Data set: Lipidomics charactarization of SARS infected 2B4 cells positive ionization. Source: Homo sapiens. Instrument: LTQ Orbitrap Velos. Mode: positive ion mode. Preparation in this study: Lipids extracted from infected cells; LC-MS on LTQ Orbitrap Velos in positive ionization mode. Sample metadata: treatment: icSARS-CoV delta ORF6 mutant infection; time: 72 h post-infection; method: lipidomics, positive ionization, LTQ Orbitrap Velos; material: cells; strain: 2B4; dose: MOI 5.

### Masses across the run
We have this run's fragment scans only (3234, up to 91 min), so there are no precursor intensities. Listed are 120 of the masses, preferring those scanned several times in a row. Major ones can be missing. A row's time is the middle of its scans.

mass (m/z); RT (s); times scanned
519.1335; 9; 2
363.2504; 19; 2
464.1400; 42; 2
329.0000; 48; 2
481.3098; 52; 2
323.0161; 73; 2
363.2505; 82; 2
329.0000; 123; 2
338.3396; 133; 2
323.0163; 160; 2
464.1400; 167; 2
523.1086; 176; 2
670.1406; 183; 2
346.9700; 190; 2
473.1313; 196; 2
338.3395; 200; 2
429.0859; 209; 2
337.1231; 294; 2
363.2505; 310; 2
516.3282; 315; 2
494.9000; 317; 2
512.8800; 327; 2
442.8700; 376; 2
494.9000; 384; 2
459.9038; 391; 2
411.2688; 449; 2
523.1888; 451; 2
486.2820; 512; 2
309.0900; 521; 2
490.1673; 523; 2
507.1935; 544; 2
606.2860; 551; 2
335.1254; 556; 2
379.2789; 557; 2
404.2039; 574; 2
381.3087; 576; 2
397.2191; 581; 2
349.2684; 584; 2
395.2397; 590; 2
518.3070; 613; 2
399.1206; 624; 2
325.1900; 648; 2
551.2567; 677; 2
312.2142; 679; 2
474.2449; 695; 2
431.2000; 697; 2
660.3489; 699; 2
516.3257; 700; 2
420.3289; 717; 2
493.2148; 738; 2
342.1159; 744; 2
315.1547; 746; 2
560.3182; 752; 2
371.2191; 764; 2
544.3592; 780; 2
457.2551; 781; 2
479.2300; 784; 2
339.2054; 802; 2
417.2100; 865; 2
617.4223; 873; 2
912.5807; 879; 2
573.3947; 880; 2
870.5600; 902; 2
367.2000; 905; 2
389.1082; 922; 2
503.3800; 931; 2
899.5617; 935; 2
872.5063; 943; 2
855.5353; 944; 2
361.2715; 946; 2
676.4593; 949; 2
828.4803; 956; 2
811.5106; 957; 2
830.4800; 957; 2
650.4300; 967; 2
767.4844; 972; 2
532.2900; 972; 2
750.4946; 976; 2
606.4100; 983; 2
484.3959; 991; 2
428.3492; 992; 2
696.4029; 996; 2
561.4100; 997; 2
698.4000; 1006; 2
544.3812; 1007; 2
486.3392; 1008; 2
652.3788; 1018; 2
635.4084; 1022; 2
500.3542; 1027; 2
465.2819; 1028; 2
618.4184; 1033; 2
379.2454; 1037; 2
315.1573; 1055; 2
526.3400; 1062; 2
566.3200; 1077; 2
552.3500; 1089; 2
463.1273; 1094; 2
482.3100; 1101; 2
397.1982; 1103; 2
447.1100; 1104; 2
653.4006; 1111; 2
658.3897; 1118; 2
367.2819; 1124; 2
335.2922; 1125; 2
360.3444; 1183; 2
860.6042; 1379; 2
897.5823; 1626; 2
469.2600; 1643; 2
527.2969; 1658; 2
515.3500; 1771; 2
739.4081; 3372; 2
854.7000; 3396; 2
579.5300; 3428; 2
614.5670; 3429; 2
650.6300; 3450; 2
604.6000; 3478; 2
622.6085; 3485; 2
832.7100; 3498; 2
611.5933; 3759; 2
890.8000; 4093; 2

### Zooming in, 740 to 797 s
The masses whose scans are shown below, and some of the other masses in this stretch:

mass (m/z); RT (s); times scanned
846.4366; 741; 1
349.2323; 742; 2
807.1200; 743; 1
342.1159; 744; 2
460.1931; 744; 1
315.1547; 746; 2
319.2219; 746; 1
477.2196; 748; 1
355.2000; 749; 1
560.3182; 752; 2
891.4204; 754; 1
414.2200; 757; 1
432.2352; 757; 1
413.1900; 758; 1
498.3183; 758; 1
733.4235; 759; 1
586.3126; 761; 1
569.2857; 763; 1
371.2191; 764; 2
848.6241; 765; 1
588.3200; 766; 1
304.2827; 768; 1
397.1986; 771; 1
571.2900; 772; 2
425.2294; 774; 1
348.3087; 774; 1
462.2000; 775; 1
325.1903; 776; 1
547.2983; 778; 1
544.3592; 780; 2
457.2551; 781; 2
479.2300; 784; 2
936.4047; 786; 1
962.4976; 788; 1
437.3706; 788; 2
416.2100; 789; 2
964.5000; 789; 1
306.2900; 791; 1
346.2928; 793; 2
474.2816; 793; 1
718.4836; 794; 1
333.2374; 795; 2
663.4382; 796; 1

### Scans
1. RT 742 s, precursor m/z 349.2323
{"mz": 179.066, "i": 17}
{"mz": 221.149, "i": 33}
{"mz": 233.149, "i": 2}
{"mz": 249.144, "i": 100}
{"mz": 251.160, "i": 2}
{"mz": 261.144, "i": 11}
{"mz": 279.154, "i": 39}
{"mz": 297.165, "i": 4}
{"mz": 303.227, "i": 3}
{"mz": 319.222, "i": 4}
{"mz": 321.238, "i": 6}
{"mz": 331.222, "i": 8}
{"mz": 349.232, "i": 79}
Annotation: Ranked ion formulas (unconfirmed): C16H33N2O6+, score 0.87. If right, neutral C16H32N2O6, [M+H]+. Under C16H33N2O6+: peaks explained: 331.222 C16H31N2O5+, 321.238 C15H33N2O5+, 279.154 C11H23N2O6+, 261.144 C11H21N2O5+, 249.144 C10H21N2O5+, 221.149 C9H21N2O4+, 179.066 C5H11N2O5+. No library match.

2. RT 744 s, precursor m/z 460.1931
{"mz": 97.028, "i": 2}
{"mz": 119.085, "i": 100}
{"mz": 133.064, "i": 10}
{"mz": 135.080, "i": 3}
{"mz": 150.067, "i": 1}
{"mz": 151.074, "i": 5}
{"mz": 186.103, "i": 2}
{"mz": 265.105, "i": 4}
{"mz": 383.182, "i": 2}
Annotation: Ranked ion formulas (unconfirmed): C24H30NO8+, score 0.27. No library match.

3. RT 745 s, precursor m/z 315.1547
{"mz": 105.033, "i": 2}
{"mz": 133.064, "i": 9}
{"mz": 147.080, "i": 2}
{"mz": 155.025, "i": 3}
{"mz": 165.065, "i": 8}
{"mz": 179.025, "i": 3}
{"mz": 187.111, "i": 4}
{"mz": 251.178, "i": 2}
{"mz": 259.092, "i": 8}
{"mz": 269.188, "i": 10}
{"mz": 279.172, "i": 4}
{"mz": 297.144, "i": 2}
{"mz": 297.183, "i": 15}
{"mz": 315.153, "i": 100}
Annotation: Tentative composition C17H24NaO4+. This ion alone may not settle the call. Estimated probability 0.75.
Assigned peaks: m/z 315.153 C17H24NaO4+ (precursor) | m/z 297.144 C17H22NaO3+ (loss of H2O) | m/z 259.092 C13H16NaO4+ (loss of C4H8) | m/z 147.080 C10H11O+ (loss of C7H13NaO3) | m/z 133.064 C9H9O+ (loss of C8H15NaO3) | m/z 105.033 C7H5O+

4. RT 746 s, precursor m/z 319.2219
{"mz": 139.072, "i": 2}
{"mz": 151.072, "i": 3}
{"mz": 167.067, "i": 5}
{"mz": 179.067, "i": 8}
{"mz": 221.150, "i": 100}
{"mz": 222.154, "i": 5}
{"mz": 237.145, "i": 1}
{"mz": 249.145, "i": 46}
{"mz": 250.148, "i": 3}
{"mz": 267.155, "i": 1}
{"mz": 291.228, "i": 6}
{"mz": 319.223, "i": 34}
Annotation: Likely formula C18H32O3 ([M+Na]+, ion C18H32NaO3+). This scan alone may not settle the call. Estimated probability 0.75.
Assigned peaks: m/z 319.223 C18H32NaO3+ (precursor) | m/z 291.228 C17H32NaO2+ (loss of CO) | m/z 249.145 C13H22NaO3+ (loss of C5H10) | m/z 179.067 C8H12NaO3+ (loss of C10H20) | m/z 167.067 C7H12NaO3+ (loss of C11H20)

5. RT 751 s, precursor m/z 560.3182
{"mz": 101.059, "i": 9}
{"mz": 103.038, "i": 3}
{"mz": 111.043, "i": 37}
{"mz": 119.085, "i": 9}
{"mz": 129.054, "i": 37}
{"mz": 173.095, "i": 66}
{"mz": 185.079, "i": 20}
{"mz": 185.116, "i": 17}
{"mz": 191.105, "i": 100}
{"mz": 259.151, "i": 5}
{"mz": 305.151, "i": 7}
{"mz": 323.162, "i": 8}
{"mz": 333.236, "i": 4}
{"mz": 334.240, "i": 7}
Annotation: Likely formula C31H42O8 ([M+NH4]+, ion C31H46NO8+). Estimated probability 0.72. Likely class: Benzene and substituted derivatives.
Assigned peaks: m/z 323.162 C21H23O3+ | m/z 305.151 C21H21O2+ | m/z 259.151 C13H23O5+ | m/z 191.105 C12H15O2+ | m/z 185.116 C10H17O3+ | m/z 185.079 C9H13O4+ | m/z 173.095 C12H13O+ | m/z 129.054 C6H9O3+ | m/z 119.085 C9H11+ | m/z 111.043 C6H7O2+ | m/z 101.059 C5H9O2+

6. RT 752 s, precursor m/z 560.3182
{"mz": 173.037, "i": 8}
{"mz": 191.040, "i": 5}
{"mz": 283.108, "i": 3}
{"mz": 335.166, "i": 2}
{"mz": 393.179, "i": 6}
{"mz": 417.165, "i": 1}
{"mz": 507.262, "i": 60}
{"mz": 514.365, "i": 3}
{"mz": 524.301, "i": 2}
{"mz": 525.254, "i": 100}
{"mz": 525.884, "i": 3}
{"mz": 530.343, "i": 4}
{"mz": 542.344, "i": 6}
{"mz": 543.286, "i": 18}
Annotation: Tentative composition C31H46NO8+. This scan alone may not settle the call. Some main peaks are unassigned, so the spectrum may be mixed.

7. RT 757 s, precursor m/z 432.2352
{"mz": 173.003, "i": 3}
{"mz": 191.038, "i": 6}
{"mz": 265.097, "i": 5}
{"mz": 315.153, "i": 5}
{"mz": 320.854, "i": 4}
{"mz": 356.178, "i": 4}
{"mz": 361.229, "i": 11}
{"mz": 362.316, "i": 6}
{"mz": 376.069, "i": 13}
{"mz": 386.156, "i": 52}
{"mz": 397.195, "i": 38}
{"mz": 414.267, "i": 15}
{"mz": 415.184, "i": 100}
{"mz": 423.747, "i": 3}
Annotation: Ion formula C24H34NO6+; adduct and structure open. This scan alone may not settle the call. Some main peaks are unassigned, so the spectrum may be mixed.

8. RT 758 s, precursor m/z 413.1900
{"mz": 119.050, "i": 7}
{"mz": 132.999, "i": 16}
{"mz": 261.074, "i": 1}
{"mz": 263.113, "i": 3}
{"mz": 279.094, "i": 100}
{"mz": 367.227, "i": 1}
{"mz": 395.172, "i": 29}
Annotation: Tentative composition C22H30NaO6+. This scan alone may not settle the call. Some main peaks are unassigned, so the spectrum may be mixed.

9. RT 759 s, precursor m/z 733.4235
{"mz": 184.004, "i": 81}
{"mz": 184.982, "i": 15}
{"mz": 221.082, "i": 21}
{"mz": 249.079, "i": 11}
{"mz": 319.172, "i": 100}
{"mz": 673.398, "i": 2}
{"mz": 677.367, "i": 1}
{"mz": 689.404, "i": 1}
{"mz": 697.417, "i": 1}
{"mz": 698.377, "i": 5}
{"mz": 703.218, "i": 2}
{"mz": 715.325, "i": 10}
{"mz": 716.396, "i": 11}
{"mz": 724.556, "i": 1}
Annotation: Neutral losses: NH3 to 716.396. Ranked ion formulas (unconfirmed): C39H61N2O11+, score 0.16. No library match.

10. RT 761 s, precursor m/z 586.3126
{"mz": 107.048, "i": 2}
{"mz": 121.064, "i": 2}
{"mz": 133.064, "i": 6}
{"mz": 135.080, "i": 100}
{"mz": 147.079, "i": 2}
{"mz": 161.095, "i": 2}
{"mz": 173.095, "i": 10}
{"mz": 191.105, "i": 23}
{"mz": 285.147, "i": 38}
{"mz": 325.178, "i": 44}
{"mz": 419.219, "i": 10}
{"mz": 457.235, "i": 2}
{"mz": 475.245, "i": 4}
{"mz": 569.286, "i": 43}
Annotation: [M+NH4]+ of C36H40O6; a weak lead is CC(C)(c1ccc(O)cc1)c1ccc(OCC(O)COc2ccc(C(C)(C)c3ccc(OCC4CO4)cc3)cc2)cc1 or something close to it. Estimated probability 0.50. Likely class: Benzene and substituted derivatives.
Assigned peaks: m/z 569.286 C36H41O6+ (loss of NH3) | m/z 475.245 C30H35O5+ (loss of C6H9NO) | m/z 419.219 C27H31O4+ (loss of C9H13NO2) | m/z 325.178 C21H25O3+ | m/z 285.147 C18H21O3+ | m/z 191.105 C12H15O2+ | m/z 173.095 C12H13O+ | m/z 135.080 C9H11O+ | m/z 133.064 C9H9O+
Possible structures for C36H40O6 [M+NH4]+ (probability): CC(C)(c1ccc(O)cc1)c1ccc(OCC(O)COc2ccc(C(C)(C)c3ccc(OCC4CO4)cc3)cc2)cc1, p=0.22 | CC1(C)c2ccc(cc2)OCC(O)COc2ccc(cc2)C(C)(C)c2ccc(cc2)OCC(O)COc2ccc1cc2, p=0.22 | not listed, p=0.56

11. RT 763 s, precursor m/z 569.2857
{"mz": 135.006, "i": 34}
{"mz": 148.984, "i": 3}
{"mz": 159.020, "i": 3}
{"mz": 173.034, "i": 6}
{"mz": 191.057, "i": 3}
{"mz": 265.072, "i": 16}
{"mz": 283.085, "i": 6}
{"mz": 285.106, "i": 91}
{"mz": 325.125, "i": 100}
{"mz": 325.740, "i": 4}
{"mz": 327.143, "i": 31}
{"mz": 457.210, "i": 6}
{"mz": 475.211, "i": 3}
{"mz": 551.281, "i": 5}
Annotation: Comes out with scan 10, and together they fit one molecule, C36H40O6, as [M+NH4]+ there and [M+H]+ here. That would make the ion C36H41O6+.

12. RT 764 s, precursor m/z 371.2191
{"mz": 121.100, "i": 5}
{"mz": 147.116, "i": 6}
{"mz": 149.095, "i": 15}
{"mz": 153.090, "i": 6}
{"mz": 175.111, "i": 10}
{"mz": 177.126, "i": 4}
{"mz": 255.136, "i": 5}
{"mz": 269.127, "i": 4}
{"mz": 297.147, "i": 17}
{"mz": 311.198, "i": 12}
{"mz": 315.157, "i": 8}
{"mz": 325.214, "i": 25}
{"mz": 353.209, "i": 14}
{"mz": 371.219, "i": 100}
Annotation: Likely formula C23H30O4 ([M+H]+, ion C23H31O4+). Estimated probability 0.71.
Assigned peaks: m/z 371.219 C23H31O4+ (precursor) | m/z 353.209 C23H29O3+ (loss of H2O) | m/z 325.214 C22H29O2+ (loss of CH2O2) | m/z 315.157 C19H23O4+ (loss of C4H8) | m/z 311.198 C21H27O2+ (loss of C2H4O2) | m/z 297.147 C19H21O3+ (loss of C4H10O) | m/z 255.136 C17H19O2+ (loss of C6H12O2) | m/z 177.126 C12H17O+ (loss of C11H14O3) | m/z 175.111 C12H15O+ (loss of C11H16O3) | m/z 153.090 C9H13O2+ | m/z 149.095 C10H13O+ | m/z 147.116 C11H15+ | m/z 121.100 C9H13+

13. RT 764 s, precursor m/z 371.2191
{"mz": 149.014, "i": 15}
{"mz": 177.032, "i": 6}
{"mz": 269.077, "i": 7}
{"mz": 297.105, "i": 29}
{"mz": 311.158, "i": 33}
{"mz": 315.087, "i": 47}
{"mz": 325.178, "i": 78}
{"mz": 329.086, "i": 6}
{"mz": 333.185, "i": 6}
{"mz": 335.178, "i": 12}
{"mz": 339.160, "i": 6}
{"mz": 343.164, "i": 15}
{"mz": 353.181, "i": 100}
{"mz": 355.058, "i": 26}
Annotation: Ion formula C23H31O4+; adduct and structure open. This scan alone may not settle the call. Some main peaks are unassigned, so the spectrum may be mixed.

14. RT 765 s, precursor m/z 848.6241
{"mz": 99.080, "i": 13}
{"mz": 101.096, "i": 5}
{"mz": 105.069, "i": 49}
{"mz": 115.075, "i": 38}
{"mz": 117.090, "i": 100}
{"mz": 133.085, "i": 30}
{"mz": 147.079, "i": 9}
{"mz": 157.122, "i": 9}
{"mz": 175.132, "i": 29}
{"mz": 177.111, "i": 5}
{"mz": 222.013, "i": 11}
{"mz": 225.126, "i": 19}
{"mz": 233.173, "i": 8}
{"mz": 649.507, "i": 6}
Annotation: [M+NH4]+ of C42H86O15, probably CC(O)COC(C)COC(C)COC(C)COC(C)COC(C)COC(C)COC(C)COC(C)COC(C)COC(C)COC(C)COC(C)COC(C)CO. Estimated probability 0.71. Likely class: Organooxygen compounds.
Assigned peaks: m/z 233.173 C12H25O4+ | m/z 225.126 C16H17O+ | m/z 177.111 C8H17O4+ | m/z 175.132 C9H19O3+ | m/z 157.122 C9H17O2+ | m/z 147.079 C10H11O+ | m/z 133.085 C6H13O3+ | m/z 117.090 C6H13O2+ | m/z 115.075 C6H11O2+ | m/z 105.069 C8H9+ | m/z 101.096 C6H13O+ | m/z 99.080 C6H11O+
Possible structures for C42H86O15 [M+NH4]+ (probability): CC(O)COC(C)COC(C)COC(C)COC(C)COC(C)COC(C)COC(C)COC(C)COC(C)COC(C)COC(C)COC(C)COC(C)CO, p=0.71 | OCCCOCCCOCCCOCCCOCCCOCCCOCCCOCCCOCCCOCCCOCCCOCCCOCCCOCCCO, p=0.05 | not listed, p=0.24

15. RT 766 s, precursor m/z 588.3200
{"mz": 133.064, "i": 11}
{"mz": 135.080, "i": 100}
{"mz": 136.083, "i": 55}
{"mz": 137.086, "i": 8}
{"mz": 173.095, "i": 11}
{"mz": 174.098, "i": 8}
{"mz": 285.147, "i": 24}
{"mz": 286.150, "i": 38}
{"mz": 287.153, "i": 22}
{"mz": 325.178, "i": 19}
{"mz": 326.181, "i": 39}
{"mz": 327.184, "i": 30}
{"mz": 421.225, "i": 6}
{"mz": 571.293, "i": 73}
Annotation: Neutral losses: NH3 to 571.293. Ranked ion formulas (unconfirmed): C31H46N3O8+, score 0.15. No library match.

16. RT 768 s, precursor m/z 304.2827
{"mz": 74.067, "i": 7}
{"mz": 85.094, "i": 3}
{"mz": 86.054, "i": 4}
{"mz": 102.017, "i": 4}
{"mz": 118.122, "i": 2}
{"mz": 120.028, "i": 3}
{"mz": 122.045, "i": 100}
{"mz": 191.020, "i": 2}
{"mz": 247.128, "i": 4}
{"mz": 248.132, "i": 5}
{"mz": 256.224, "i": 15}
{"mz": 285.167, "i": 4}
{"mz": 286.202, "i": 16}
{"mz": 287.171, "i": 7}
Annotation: Tentative composition C17H38NO3+. This scan alone may not settle the call. Some main peaks are unassigned, so the spectrum may be mixed.

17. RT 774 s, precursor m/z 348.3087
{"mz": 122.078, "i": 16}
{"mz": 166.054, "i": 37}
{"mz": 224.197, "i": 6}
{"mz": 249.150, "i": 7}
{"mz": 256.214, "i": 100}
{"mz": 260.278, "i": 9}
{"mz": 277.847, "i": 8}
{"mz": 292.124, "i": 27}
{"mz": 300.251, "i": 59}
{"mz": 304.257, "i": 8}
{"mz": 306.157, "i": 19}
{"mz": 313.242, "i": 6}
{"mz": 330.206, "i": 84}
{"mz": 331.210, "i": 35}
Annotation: Ion formula C19H42NO4+; adduct and structure open. This scan alone may not settle the call.

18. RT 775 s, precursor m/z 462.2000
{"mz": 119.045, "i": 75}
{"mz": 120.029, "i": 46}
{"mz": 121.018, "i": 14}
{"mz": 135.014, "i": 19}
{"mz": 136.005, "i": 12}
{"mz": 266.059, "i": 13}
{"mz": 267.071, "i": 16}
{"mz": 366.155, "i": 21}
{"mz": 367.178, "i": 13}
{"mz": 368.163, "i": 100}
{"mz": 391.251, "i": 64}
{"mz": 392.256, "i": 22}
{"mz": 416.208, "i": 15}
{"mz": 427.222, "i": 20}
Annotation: Tentative composition C26H28N3O5+. This scan alone may not settle the call. Estimated probability 0.80.
Assigned peaks: m/z 367.178 C25H23N2O+ (loss of CH5NO4) | m/z 120.029 C3H6NO4+ | m/z 119.045 C3H7N2O3+

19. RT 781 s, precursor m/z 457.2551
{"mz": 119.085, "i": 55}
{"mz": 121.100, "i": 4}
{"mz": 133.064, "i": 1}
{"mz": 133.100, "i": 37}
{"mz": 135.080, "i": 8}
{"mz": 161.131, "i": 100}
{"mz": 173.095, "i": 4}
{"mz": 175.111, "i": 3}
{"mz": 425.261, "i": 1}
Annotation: Tentative composition C27H37O6+. This scan alone may not settle the call. Estimated probability 0.69.
Assigned peaks: m/z 161.131 C12H17+ | m/z 135.080 C9H11O+ | m/z 133.100 C10H13+ | m/z 121.100 C9H13+ | m/z 119.085 C9H11+

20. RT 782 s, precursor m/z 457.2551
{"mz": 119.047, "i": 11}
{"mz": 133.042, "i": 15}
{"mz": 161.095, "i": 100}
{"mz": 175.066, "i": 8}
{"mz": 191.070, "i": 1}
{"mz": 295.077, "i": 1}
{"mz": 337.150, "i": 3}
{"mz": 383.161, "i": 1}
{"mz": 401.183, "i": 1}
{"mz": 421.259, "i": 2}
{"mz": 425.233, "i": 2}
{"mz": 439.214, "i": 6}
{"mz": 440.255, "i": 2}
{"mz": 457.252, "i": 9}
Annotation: Tentative composition C27H37O6+. This scan alone may not settle the call. Estimated probability 0.69.
Assigned peaks: m/z 457.252 C27H37O6+ (precursor) | m/z 161.095 C11H13O+ | m/z 119.047 C8H7O+

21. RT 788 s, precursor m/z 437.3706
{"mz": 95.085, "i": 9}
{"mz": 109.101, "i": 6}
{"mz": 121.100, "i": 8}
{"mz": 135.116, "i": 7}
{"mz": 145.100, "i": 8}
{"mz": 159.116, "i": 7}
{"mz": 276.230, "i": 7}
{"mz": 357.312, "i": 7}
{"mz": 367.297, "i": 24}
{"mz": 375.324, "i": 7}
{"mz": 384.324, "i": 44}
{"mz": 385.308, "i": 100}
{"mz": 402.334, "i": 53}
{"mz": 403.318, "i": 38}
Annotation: Tentative composition C26H49N2O3+. This scan alone may not settle the call.

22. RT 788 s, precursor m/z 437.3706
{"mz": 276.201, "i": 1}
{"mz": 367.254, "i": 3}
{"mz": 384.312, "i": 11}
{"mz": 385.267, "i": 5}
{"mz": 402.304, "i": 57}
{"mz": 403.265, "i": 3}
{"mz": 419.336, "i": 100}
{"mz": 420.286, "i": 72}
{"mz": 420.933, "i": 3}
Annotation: Tentative composition C26H49N2O3+. This scan alone may not settle the call. Some main peaks are unassigned, so the spectrum may be mixed.

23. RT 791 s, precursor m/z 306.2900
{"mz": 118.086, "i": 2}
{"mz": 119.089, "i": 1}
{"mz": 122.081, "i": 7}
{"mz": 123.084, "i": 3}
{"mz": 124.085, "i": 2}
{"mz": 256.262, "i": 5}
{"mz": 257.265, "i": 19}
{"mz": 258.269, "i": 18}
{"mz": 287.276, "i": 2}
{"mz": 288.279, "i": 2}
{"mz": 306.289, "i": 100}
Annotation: Neutral losses: H2O to 288.279. Formula: undetermined. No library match.

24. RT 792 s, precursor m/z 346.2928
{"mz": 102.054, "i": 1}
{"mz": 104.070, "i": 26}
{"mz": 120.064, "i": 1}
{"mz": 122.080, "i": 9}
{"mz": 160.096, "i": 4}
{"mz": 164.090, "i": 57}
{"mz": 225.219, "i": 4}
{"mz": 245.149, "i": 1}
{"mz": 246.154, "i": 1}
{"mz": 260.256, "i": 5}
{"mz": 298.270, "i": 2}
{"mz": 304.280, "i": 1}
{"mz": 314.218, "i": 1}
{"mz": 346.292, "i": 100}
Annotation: Likely formula C19H39NO4 ([M+H]+, ion C19H40NO4+). Estimated probability 0.73.
Assigned peaks: m/z 346.292 C19H40NO4+ (precursor) | m/z 260.256 C15H34NO2+ (loss of C4H6O2) | m/z 225.219 C15H29O+ (loss of C4H11NO3) | m/z 164.090 C6H14NO4+ (loss of C13H26) | m/z 160.096 C7H14NO3+ (loss of C12H26O) | m/z 122.080 C4H12NO3+ | m/z 104.070 C4H10NO2+
Possible structures for C19H39NO4 [M+H]+ (probability): CCCCCCCCCCCCC[N+](CCO)(CCO)CC(=O)[O-] (in silico), p=0.15 | not listed, p=0.85

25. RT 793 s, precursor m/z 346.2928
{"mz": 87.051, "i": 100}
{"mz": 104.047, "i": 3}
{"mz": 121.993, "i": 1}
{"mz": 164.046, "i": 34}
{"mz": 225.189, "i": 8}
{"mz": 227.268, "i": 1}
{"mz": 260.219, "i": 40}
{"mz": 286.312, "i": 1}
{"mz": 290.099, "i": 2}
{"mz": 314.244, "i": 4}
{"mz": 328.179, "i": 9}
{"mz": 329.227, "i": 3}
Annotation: Ion formula C19H40NO4+; adduct and structure open. This scan alone may not settle the call. Some main peaks are unassigned, so the spectrum may be mixed.

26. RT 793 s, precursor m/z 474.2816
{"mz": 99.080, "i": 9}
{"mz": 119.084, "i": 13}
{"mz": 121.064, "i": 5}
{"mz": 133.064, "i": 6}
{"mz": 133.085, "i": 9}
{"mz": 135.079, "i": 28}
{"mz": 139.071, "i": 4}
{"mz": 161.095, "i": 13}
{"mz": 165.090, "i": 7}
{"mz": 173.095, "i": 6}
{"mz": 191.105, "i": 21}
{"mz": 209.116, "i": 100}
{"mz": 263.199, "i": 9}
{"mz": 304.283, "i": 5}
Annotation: Likely formula C27H36O6 ([M+NH4]+, ion C27H40NO6+). Estimated probability 0.85. Likely class: Benzene and substituted derivatives.
Assigned peaks: m/z 263.199 C17H27O2+ | m/z 209.116 C12H17O3+ | m/z 191.105 C12H15O2+ | m/z 173.095 C12H13O+ | m/z 165.090 C10H13O2+ | m/z 161.095 C11H13O+ | m/z 135.079 C9H11O+ | m/z 133.064 C9H9O+ | m/z 121.064 C8H9O+ | m/z 119.084 C9H11+ | m/z 99.080 C6H11O+

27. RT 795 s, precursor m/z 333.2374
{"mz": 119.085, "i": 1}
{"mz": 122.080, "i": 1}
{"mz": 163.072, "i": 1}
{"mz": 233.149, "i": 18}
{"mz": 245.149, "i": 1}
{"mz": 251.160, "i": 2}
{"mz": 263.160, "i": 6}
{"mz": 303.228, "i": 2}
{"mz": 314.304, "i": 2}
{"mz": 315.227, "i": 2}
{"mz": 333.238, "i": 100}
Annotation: Neutral losses: H2O to 315.227, CH2O to 303.228. Ranked ion formulas (unconfirmed): C16H33N2O5+, score 0.86. If right, neutral C16H32N2O5, [M+H]+. Under C16H33N2O5+: fragments: 315.227 C16H31N2O4+, 303.228 C15H31N2O4+, 263.160 C11H23N2O5+, 251.160 C10H23N2O5+, 233.149 C10H21N2O4+, 163.072 C5H11N2O4+, 119.085 C9H11+. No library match.

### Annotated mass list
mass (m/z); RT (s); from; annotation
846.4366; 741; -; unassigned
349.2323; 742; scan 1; unassigned
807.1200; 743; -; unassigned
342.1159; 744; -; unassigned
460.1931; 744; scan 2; unassigned
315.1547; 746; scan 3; tentatively C17H24NaO4+
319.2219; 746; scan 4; probably C18H32O3 [M+Na]+
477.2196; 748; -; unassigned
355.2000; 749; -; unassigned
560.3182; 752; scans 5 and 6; probably C31H42O8 [M+NH4]+
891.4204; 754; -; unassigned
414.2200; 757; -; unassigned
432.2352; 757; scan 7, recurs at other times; probably C24H34NO6+ (the spectrum may be mixed) (perhaps background, or a peak's tail)
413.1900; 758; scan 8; tentatively C22H30NaO6+ (the spectrum may be mixed)
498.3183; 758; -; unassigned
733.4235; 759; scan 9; unassigned
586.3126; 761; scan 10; tentatively CC(C)(c1ccc(O)cc1)c1ccc(OCC(O)COc2ccc(C(C)(C)c3ccc(OCC4CO4)cc3)cc2)cc1 or an isomer, C36H40O6 [M+NH4]+, usually a lab contaminant
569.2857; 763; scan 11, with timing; probably [M+H]+ of the molecule that gives 586.3126 (C36H40O6), usually a lab contaminant
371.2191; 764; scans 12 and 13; probably C23H30O4 [M+H]+
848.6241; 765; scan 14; likely CC(O)COC(C)COC(C)COC(C)COC(C)COC(C)COC(C)COC(C)COC(C)COC(C)COC(C)COC(C)COC(C)COC(C)CO, C42H86O15 [M+NH4]+, usually a lab contaminant
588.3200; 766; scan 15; unassigned
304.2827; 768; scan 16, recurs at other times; tentatively C17H38NO3+ (the spectrum may be mixed) (perhaps background, or a peak's tail)
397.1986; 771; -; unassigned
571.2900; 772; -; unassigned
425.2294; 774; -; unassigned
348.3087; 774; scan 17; probably C19H42NO4+
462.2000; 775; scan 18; tentatively C26H28N3O5+
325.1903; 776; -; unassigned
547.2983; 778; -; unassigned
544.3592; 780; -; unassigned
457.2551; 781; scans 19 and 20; tentatively C27H37O6+
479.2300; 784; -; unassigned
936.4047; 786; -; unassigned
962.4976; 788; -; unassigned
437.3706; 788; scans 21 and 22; tentatively C26H49N2O3+
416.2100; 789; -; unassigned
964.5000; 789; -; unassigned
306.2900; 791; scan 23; unassigned
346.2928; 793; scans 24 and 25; probably C19H39NO4 [M+H]+
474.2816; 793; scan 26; probably C27H36O6 [M+NH4]+
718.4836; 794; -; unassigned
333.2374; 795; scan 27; unassigned
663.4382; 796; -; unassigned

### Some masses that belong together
- At 761 s, 2 masses probably come from one molecule, tentatively CC(C)(c1ccc(O)cc1)c1ccc(OCC(O)COc2ccc(C(C)(C)c3ccc(OCC4CO4)cc3)cc2)cc1 or an isomer (C36H40O6), usually a lab contaminant: 586.3126 [M+NH4]+ and 569.2857 [M+H]+.